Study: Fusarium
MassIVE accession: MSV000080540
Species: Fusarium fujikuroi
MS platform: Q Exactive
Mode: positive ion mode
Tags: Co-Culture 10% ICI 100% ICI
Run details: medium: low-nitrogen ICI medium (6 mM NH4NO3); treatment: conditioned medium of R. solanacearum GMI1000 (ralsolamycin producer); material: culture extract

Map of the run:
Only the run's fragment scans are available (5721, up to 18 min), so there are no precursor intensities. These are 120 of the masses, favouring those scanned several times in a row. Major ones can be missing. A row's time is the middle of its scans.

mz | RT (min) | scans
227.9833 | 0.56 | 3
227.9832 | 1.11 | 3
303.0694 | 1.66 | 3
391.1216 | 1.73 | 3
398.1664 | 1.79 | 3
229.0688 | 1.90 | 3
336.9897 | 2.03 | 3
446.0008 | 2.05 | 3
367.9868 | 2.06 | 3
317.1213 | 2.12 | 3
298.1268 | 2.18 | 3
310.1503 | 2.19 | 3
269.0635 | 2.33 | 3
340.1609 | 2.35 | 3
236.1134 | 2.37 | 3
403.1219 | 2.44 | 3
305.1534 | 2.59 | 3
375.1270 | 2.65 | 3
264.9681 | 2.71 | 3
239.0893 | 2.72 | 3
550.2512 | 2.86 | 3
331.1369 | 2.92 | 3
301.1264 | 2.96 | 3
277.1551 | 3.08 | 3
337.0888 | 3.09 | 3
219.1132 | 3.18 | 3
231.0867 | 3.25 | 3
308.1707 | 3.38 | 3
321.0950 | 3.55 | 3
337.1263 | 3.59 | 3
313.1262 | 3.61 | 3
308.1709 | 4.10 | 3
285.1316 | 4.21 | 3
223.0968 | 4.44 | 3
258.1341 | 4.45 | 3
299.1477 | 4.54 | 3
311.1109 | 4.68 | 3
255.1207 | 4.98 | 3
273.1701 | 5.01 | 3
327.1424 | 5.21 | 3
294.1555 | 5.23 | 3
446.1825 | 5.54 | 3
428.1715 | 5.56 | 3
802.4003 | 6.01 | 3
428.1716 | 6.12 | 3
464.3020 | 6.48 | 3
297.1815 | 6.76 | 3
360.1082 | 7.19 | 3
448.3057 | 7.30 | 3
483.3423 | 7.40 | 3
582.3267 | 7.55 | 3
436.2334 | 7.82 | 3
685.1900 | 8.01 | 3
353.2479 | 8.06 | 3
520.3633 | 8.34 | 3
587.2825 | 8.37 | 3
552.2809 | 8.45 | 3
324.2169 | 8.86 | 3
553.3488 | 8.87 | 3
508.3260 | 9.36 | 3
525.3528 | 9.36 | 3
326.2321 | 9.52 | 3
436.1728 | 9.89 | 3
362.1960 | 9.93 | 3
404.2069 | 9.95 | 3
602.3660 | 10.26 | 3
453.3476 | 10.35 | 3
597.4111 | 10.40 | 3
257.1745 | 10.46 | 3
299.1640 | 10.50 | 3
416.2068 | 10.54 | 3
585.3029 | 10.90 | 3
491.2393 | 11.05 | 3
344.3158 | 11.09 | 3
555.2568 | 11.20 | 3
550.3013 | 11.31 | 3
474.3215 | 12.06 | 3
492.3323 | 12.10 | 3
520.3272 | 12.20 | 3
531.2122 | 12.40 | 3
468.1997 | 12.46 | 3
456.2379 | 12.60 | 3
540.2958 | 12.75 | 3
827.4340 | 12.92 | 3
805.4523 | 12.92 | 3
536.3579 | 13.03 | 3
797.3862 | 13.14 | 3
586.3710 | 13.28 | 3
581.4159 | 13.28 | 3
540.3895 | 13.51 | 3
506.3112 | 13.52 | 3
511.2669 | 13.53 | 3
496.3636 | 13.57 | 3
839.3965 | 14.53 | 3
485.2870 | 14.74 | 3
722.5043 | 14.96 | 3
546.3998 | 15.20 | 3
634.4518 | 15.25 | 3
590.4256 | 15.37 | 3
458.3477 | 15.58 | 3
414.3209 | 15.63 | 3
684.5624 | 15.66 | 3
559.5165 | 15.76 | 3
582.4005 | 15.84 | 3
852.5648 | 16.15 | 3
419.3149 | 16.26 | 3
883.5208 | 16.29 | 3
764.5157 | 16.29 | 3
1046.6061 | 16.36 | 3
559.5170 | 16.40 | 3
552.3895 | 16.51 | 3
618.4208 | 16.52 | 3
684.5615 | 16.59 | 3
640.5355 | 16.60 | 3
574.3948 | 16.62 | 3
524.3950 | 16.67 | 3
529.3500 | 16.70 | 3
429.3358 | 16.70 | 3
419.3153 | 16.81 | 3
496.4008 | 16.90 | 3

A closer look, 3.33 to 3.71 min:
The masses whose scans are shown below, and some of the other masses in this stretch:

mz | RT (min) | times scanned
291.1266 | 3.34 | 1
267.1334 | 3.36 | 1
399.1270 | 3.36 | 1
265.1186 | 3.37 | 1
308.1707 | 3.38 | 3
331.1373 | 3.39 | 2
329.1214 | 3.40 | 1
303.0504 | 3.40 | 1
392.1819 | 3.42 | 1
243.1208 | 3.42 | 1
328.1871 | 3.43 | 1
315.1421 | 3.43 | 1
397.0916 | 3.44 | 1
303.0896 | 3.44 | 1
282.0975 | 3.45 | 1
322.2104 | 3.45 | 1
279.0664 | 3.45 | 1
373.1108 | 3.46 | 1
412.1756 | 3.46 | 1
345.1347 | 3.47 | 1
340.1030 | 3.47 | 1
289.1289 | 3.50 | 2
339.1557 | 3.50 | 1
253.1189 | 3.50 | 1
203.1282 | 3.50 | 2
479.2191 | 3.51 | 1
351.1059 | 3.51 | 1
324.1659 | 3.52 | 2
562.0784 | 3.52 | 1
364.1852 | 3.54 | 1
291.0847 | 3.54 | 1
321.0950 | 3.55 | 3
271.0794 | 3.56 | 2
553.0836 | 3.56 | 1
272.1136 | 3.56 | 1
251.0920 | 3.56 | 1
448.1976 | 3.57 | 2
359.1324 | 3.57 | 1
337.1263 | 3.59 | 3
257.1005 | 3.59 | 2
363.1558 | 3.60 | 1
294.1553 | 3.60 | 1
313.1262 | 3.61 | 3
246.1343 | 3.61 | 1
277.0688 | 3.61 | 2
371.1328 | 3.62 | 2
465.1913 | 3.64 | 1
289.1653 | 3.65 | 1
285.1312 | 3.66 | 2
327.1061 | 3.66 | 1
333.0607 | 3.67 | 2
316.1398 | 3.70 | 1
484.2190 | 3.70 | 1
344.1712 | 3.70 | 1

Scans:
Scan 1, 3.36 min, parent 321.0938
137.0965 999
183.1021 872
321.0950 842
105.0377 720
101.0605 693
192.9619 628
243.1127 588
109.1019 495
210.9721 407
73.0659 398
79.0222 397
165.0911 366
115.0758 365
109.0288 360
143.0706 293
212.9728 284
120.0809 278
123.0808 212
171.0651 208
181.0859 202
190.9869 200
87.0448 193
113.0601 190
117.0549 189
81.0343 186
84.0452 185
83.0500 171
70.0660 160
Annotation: Fragments with one fitting formula: 143.0706 C7H11O3+, 137.0965 C9H13O+, 123.0808 C8H11O+, 120.0809 C8H10N+, 117.0549 C5H9O3+, 115.0758 C6H11O2+, 113.0601 C6H9O2+, 109.1019 C8H13+, 109.0288 C6H5O2+, 101.0605 C5H9O2+, 87.0448 C4H7O2+, 84.0452 C4H6NO+, 83.0500 C5H7O+, 81.0343 C5H5O+, 70.0660 C4H8N+. Often a marker: 120.0809 (phenylalanine immonium), 84.0452 (glutamate or glutamine fragment), 70.0660 (proline immonium); isomers are possible. Candidate ion formulas, none certain: C12H21N2O4S2+, score 0.25.

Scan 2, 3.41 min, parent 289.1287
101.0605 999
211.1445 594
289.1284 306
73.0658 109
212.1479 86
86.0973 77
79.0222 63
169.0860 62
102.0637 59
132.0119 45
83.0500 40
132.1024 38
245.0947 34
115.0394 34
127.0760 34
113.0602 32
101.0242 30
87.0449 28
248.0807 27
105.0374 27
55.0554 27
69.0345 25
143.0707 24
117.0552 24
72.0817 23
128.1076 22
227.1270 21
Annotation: Fragments with one fitting formula: 101.0605 C5H9O2+, 86.0973 C5H12N+, 73.0658 C4H9O+.

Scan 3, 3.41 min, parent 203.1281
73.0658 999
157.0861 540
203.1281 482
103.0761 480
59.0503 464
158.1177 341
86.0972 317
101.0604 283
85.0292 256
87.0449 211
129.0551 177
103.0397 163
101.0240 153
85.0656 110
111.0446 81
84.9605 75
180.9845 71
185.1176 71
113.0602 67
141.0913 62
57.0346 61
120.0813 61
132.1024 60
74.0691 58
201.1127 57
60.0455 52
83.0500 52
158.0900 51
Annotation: Precursor loses C2H6O to 157.0861. Fragments with one fitting formula: 141.0913 C8H13O2+, 132.1024 C6H14NO2+, 129.0551 C6H9O3+, 120.0813 C8H10N+, 113.0602 C6H9O2+, 103.0761 C5H11O2+, 103.0397 C4H7O3+, 101.0604 C5H9O2+, 101.0240 C4H5O3+, 87.0449 C4H7O2+, 86.0972 C5H12N+, 85.0656 C5H9O+, 85.0292 C4H5O2+, 83.0500 C5H7O+, 73.0658 C4H9O+. Often a marker: 86.0972 (leucine or isoleucine immonium); isomers are possible.

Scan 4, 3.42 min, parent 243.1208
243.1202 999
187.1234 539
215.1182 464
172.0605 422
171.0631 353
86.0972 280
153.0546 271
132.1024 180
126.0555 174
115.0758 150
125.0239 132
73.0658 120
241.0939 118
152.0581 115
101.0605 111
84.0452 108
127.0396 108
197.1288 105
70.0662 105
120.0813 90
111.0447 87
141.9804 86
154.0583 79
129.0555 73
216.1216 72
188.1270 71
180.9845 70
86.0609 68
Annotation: Precursor loses C3H9NO2 to 152.0581. Fragments with one fitting formula: 132.1024 C6H14NO2+, 120.0813 C8H10N+, 115.0758 C6H11O2+, 101.0605 C5H9O2+, 86.0972 C5H12N+, 86.0609 C4H8NO+, 84.0452 C4H6NO+, 73.0658 C4H9O+. Often a marker: 120.0813 (phenylalanine immonium), 86.0972 (leucine or isoleucine immonium), 84.0452 (glutamate or glutamine fragment); isomers are possible.

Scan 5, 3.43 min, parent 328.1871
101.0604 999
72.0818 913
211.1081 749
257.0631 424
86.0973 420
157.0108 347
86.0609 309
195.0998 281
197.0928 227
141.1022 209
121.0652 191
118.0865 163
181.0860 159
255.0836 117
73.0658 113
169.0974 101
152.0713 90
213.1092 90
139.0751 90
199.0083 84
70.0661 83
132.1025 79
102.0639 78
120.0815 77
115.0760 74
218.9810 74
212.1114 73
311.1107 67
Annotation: Fragments with one fitting formula: 152.0713 C8H10NO2+, 132.1025 C6H14NO2+, 121.0652 C8H9O+, 120.0815 C8H10N+, 118.0865 C5H12NO2+, 115.0760 C6H11O2+, 101.0604 C5H9O2+, 86.0973 C5H12N+, 86.0609 C4H8NO+, 73.0658 C4H9O+, 70.0661 C4H8N+. Often a marker: 86.0973 (leucine or isoleucine immonium); isomers are possible.

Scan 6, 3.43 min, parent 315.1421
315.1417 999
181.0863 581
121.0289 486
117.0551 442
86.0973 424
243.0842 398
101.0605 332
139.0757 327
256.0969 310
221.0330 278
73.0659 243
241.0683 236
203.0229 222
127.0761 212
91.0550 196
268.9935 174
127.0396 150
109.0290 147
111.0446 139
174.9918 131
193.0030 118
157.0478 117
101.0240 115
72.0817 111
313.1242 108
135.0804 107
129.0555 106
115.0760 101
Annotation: Precursor loses C6H12O6 to 135.0804. Fragments with one fitting formula: 129.0555 C6H9O3+, 127.0761 C7H11O2+, 117.0551 C5H9O3+, 115.0760 C6H11O2+, 111.0446 C6H7O2+, 109.0290 C6H5O2+, 101.0605 C5H9O2+, 101.0240 C4H5O3+, 91.0550 C7H7+, 86.0973 C5H12N+, 72.0817 C4H10N+. Often a marker: 91.0550 (benzyl or tropylium), 86.0973 (leucine or isoleucine immonium); isomers are possible.

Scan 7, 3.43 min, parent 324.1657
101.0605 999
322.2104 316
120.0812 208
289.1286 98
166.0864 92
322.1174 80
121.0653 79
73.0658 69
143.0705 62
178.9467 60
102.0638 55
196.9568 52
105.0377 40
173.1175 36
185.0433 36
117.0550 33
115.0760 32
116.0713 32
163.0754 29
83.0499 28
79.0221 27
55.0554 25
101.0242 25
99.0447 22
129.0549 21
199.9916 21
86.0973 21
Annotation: Fragments with one fitting formula: 121.0653 C8H9O+, 120.0812 C8H10N+, 101.0605 C5H9O2+, 73.0658 C4H9O+. Often a marker: 120.0812 (phenylalanine immonium); isomers are possible.

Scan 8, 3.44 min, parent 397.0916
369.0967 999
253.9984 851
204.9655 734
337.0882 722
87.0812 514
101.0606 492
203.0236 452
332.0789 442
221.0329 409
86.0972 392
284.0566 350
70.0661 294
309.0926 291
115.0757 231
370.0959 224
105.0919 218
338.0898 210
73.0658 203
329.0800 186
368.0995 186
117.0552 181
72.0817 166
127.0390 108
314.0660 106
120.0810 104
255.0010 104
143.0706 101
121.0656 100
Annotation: Precursor loses CO to 369.0967. Fragments with one fitting formula: 143.0706 C7H11O3+, 121.0656 C8H9O+, 120.0810 C8H10N+, 117.0552 C5H9O3+, 115.0757 C6H11O2+, 105.0919 C5H13O2+, 101.0606 C5H9O2+, 87.0812 C5H11O+, 86.0972 C5H12N+, 73.0658 C4H9O+, 72.0817 C4H10N+, 70.0661 C4H8N+. Often a marker: 86.0972 (leucine or isoleucine immonium), 70.0661 (proline immonium); isomers are possible. Candidate ion formulas, none certain: C13H21N2O10S+, score 0.12.

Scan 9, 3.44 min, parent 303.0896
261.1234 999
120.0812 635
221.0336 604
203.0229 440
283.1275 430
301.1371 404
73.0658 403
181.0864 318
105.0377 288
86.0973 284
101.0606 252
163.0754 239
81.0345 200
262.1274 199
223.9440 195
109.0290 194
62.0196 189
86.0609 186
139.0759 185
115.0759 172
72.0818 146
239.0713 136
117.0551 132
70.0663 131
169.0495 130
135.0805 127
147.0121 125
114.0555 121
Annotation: Fragments with one fitting formula: 120.0812 C8H10N+, 117.0551 C5H9O3+, 115.0759 C6H11O2+, 109.0290 C6H5O2+, 101.0606 C5H9O2+, 86.0973 C5H12N+, 86.0609 C4H8NO+, 81.0345 C5H5O+. Often a marker: 120.0812 (phenylalanine immonium), 86.0973 (leucine or isoleucine immonium); isomers are possible.

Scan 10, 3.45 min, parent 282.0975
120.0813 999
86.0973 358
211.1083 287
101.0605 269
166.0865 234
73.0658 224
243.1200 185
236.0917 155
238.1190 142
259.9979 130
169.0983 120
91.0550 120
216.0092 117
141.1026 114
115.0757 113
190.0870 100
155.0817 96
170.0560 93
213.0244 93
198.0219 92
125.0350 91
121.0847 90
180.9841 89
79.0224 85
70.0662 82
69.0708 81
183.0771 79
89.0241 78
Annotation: Candidate ion formulas, none certain: C13H16NO6+, score 0.80. If right, neutral C13H15NO6, [M+H]+. Under C13H16NO6+: fragment formulas: 236.0917 C12H14NO4+, 190.0870 C11H12NO2+, 166.0865 C9H12NO2+, 120.0813 C8H10N+, 115.0757 C6H11O2+, 101.0605 C5H9O2+, 91.0550 C7H7+, 89.0241 C3H5O3+, 86.0973 C5H12N+, 73.0658 C4H9O+, 70.0662 C4H8N+, 69.0708 C5H9+.

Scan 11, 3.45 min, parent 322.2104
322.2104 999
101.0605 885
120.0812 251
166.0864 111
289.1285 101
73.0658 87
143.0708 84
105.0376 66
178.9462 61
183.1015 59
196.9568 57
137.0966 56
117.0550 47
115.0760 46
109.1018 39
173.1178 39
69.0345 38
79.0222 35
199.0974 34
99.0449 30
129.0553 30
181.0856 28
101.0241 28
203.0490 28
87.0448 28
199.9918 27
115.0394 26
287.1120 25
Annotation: Fragments with one fitting formula: 143.0708 C7H11O3+, 137.0966 C9H13O+, 120.0812 C8H10N+, 117.0550 C5H9O3+, 115.0760 C6H11O2+, 101.0605 C5H9O2+. Often a marker: 120.0812 (phenylalanine immonium); isomers are possible.

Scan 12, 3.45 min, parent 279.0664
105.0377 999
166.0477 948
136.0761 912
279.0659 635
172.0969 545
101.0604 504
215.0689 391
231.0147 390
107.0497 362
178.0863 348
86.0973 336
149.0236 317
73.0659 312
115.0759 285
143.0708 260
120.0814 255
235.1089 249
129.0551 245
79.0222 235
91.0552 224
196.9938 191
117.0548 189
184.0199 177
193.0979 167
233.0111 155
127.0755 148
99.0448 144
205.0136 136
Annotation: Fragments with one fitting formula: 143.0708 C7H11O3+, 136.0761 C8H10NO+, 129.0551 C6H9O3+, 120.0814 C8H10N+, 117.0548 C5H9O3+, 115.0759 C6H11O2+, 107.0497 C7H7O+, 101.0604 C5H9O2+, 99.0448 C5H7O2+, 91.0552 C7H7+, 86.0973 C5H12N+. Often a marker: 136.0761 (tyrosine immonium), 120.0814 (phenylalanine immonium), 91.0552 (benzyl or tropylium); isomers are possible.

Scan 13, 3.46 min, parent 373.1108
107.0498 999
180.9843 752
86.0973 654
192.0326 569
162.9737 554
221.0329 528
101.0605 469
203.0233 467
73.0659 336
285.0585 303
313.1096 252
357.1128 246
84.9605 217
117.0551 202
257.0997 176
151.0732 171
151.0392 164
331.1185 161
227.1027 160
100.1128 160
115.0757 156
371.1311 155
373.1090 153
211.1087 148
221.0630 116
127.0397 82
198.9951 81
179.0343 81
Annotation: Fragments with one fitting formula: 127.0397 C6H7O3+, 117.0551 C5H9O3+, 115.0757 C6H11O2+, 107.0498 C7H7O+, 101.0605 C5H9O2+, 100.1128 C6H14N+, 86.0973 C5H12N+. Often a marker: 86.0973 (leucine or isoleucine immonium); isomers are possible.

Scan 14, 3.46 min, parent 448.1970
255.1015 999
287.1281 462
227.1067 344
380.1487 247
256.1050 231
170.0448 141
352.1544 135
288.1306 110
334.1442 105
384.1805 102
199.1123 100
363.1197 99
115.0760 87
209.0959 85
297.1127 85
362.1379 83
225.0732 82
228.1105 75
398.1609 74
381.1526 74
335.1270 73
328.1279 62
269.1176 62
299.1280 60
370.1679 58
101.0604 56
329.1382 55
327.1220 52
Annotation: Fragments with one fitting formula: 115.0760 C6H11O2+, 101.0604 C5H9O2+.

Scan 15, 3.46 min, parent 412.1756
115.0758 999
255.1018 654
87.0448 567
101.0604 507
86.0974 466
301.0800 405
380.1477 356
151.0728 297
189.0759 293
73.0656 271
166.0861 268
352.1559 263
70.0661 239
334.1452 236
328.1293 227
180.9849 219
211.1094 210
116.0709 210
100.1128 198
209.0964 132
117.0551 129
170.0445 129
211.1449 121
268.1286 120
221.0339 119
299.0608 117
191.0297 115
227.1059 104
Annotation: Ion formula probably C23H26NO6+. Another ion of the same compound would help confirm this. Confidence 0.70.
Peak formulas, by exact mass:
  352.1559: C21H22NO4+ (C2H4O2 lost)
  334.1452: C21H20NO3+ (C2H6O3 lost)
  255.1018: C16H15O3+
  209.0964: C15H13O+
  189.0759: C8H13O5+
  170.0445: C7H8NO4+
  166.0861: C9H12NO2+
  117.0551: C5H9O3+
  116.0709: C5H10NO2+
  115.0758: C6H11O2+
  101.0604: C5H9O2+
  100.1128: C6H14N+
  87.0448: C4H7O2+
  86.0974: C5H12N+
  73.0656: C4H9O+
  70.0661: C4H8N+

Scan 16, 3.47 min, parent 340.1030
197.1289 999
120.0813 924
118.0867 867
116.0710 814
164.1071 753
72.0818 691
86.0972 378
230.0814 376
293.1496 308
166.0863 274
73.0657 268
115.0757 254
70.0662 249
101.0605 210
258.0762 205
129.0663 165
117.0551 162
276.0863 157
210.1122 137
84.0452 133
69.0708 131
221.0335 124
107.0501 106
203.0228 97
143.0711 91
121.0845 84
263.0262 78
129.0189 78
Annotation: Ion C15H18NO8+, likely [M+H]+ of C15H17NO8; structure open. Confidence 1.00.
Peak formulas, by exact mass:
  276.0863: C14H14NO5+ (CH2O2 + H2O lost)
  258.0762: C14H12NO4+
  230.0814: C13H12NO3+
  221.0335: C10H7NO5+•
  210.1122: C11H16NO3+
  166.0863: C9H12NO2+
  164.1071: C10H14NO+
  143.0711: C7H11O3+
  129.0189: C5H5O4+
  120.0813: C8H10N+
  118.0867: C5H12NO2+
  117.0551: C5H9O3+
  116.0710: C5H10NO2+
  115.0757: C6H11O2+
  107.0501: C7H7O+
  101.0605: C5H9O2+
  86.0972: C5H12N+
  84.0452: C4H6NO+
  73.0657: C4H9O+
  72.0818: C4H10N+
  70.0662: C4H8N+
  69.0708: C5H9+
Possible structures for C15H17NO8 [M+H]+ (probability):
  O=C(O)CC(O)(CC(=O)NC(Cc1ccccc1)C(=O)O)C(=O)O, p=12%
  O=C(O)CC(O)(CC(=O)O)C(=O)NC(Cc1ccccc1)C(=O)O, p=6%
  something else, p=82%

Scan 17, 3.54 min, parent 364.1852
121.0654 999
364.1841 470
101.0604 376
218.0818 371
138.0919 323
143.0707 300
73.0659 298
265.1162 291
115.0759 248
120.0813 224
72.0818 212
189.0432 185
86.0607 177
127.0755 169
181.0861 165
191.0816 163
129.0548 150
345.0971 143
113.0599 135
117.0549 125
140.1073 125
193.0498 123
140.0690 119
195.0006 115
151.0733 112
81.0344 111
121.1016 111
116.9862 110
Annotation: Ion formula probably C16H27N3NaO5+. Another ion of the same compound would help confirm this. Confidence 0.71.
Peak formulas, by exact mass:
  364.1841: C16H27N3NaO5+ precursor
  265.1162: C11H18N2NaO4+ (C5H9NO lost)
  193.0498: C10H9O4+
  191.0816: C10H11N2O2+
  181.0861: C10H13O3+
  151.0733: C7H12NaO2+
  143.0707: C7H11O3+
  140.1073: C8H14NO+
  140.0690: C5H11NNaO2+
  138.0919: C8H12NO+
  129.0548: C6H9O3+
  127.0755: C7H11O2+
  121.1016: C9H13+
  121.0654: C8H9O+
  120.0813: C8H10N+
  117.0549: C5H9O3+
  115.0759: C6H11O2+
  113.0599: C6H9O2+
  101.0604: C5H9O2+
  86.0607: C4H8NO+
  81.0344: C5H5O+
  73.0659: C4H9O+
  72.0818: C4H10N+

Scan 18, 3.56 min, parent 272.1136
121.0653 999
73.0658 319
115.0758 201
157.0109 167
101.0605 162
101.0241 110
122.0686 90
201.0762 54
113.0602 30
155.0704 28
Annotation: Fragments with one fitting formula: 121.0653 C8H9O+, 115.0758 C6H11O2+, 101.0605 C5H9O2+, 101.0241 C4H5O3+.

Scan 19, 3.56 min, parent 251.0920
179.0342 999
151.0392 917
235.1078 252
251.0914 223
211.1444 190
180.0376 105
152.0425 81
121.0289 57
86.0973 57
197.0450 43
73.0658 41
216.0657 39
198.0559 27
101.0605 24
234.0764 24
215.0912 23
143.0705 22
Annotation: Fragments with one fitting formula: 86.0973 C5H12N+. Candidate ion formulas, none certain: C13H15O5+, score 0.24.

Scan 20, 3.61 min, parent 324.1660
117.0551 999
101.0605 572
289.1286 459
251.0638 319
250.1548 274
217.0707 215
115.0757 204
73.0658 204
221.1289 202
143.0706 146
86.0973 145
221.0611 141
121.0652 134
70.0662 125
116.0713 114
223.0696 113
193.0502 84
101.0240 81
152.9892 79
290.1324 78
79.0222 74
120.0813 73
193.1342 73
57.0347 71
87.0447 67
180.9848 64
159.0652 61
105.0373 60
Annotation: Fragments with one fitting formula: 143.0706 C7H11O3+, 121.0652 C8H9O+, 120.0813 C8H10N+, 117.0551 C5H9O3+, 116.0713 C5H10NO2+, 115.0757 C6H11O2+, 101.0605 C5H9O2+, 101.0240 C4H5O3+, 87.0447 C4H7O2+, 86.0973 C5H12N+. Candidate ion formulas, none certain: C13H26NO8+, score 0.25.

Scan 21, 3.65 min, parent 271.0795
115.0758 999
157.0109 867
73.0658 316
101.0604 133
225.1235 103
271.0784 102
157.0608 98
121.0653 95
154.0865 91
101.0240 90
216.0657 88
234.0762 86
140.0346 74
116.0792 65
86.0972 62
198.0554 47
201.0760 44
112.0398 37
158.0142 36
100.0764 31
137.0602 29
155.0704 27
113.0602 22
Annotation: Fragments with one fitting formula: 140.0346 C6H6NO3+, 121.0653 C8H9O+, 115.0758 C6H11O2+, 101.0604 C5H9O2+, 101.0240 C4H5O3+, 73.0658 C4H9O+.

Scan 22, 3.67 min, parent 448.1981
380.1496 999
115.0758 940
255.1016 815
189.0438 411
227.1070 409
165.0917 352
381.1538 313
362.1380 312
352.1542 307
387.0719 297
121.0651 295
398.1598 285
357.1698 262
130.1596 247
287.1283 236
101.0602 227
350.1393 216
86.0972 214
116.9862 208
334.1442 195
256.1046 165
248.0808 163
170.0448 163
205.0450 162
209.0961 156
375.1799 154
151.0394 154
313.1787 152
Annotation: Ion C23H30NO8+, likely [M+H]+ of C23H29NO8; structure open. A better scan would help confirm this. Confidence 0.75.
Peak formulas, by exact mass:
  398.1598: C22H24NO6+
  380.1496: C22H22NO5+
  375.1799: C21H27O6+ (C2H3NO2 lost)
  362.1380: C22H20NO4+
  357.1698: C21H25O5+ (C2H5NO3 lost)
  352.1542: C21H22NO4+
  350.1393: C21H20NO4+
  334.1442: C21H20NO3+
  287.1283: C17H19O4+
  255.1016: C16H15O3+
  227.1070: C15H15O2+
  209.0961: C15H13O+
  170.0448: C7H8NO4+
  165.0917: C10H13O2+
  151.0394: C8H7O3+
  130.1596: C8H20N+
  121.0651: C8H9O+
  115.0758: C6H11O2+
  101.0602: C5H9O2+
  86.0972: C5H12N+

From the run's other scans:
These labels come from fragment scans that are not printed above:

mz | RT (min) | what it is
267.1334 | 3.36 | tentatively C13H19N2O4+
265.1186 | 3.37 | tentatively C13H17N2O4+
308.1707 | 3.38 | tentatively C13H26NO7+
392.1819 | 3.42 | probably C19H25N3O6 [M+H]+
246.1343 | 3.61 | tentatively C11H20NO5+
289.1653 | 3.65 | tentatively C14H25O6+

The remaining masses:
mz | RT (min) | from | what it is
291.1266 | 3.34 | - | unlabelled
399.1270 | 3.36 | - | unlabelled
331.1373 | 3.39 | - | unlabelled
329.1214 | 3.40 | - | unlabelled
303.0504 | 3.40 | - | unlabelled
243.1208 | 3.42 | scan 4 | unlabelled
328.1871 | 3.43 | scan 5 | unlabelled
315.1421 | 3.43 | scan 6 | unlabelled
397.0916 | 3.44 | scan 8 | unlabelled
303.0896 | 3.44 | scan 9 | unlabelled
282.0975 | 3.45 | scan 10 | unlabelled
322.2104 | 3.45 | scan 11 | unlabelled
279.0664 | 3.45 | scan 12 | unlabelled
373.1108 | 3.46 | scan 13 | unlabelled
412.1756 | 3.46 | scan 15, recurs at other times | tentatively C23H26NO6+ (perhaps background, or a peak's tail)
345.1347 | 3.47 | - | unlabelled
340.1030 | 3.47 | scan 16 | probably C15H17NO8 [M+H]+
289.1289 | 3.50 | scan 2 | unlabelled
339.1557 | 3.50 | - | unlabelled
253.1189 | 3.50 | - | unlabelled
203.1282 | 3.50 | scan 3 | unlabelled
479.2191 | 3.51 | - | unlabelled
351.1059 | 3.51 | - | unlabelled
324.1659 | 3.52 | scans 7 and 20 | unlabelled
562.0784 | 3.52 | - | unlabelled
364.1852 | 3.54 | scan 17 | tentatively C16H27N3NaO5+
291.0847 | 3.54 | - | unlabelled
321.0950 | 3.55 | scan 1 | unlabelled
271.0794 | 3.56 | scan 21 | unlabelled
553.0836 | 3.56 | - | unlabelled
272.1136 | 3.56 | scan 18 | unlabelled
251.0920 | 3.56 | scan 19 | unlabelled
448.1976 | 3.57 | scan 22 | probably C23H29NO8 [M+H]+
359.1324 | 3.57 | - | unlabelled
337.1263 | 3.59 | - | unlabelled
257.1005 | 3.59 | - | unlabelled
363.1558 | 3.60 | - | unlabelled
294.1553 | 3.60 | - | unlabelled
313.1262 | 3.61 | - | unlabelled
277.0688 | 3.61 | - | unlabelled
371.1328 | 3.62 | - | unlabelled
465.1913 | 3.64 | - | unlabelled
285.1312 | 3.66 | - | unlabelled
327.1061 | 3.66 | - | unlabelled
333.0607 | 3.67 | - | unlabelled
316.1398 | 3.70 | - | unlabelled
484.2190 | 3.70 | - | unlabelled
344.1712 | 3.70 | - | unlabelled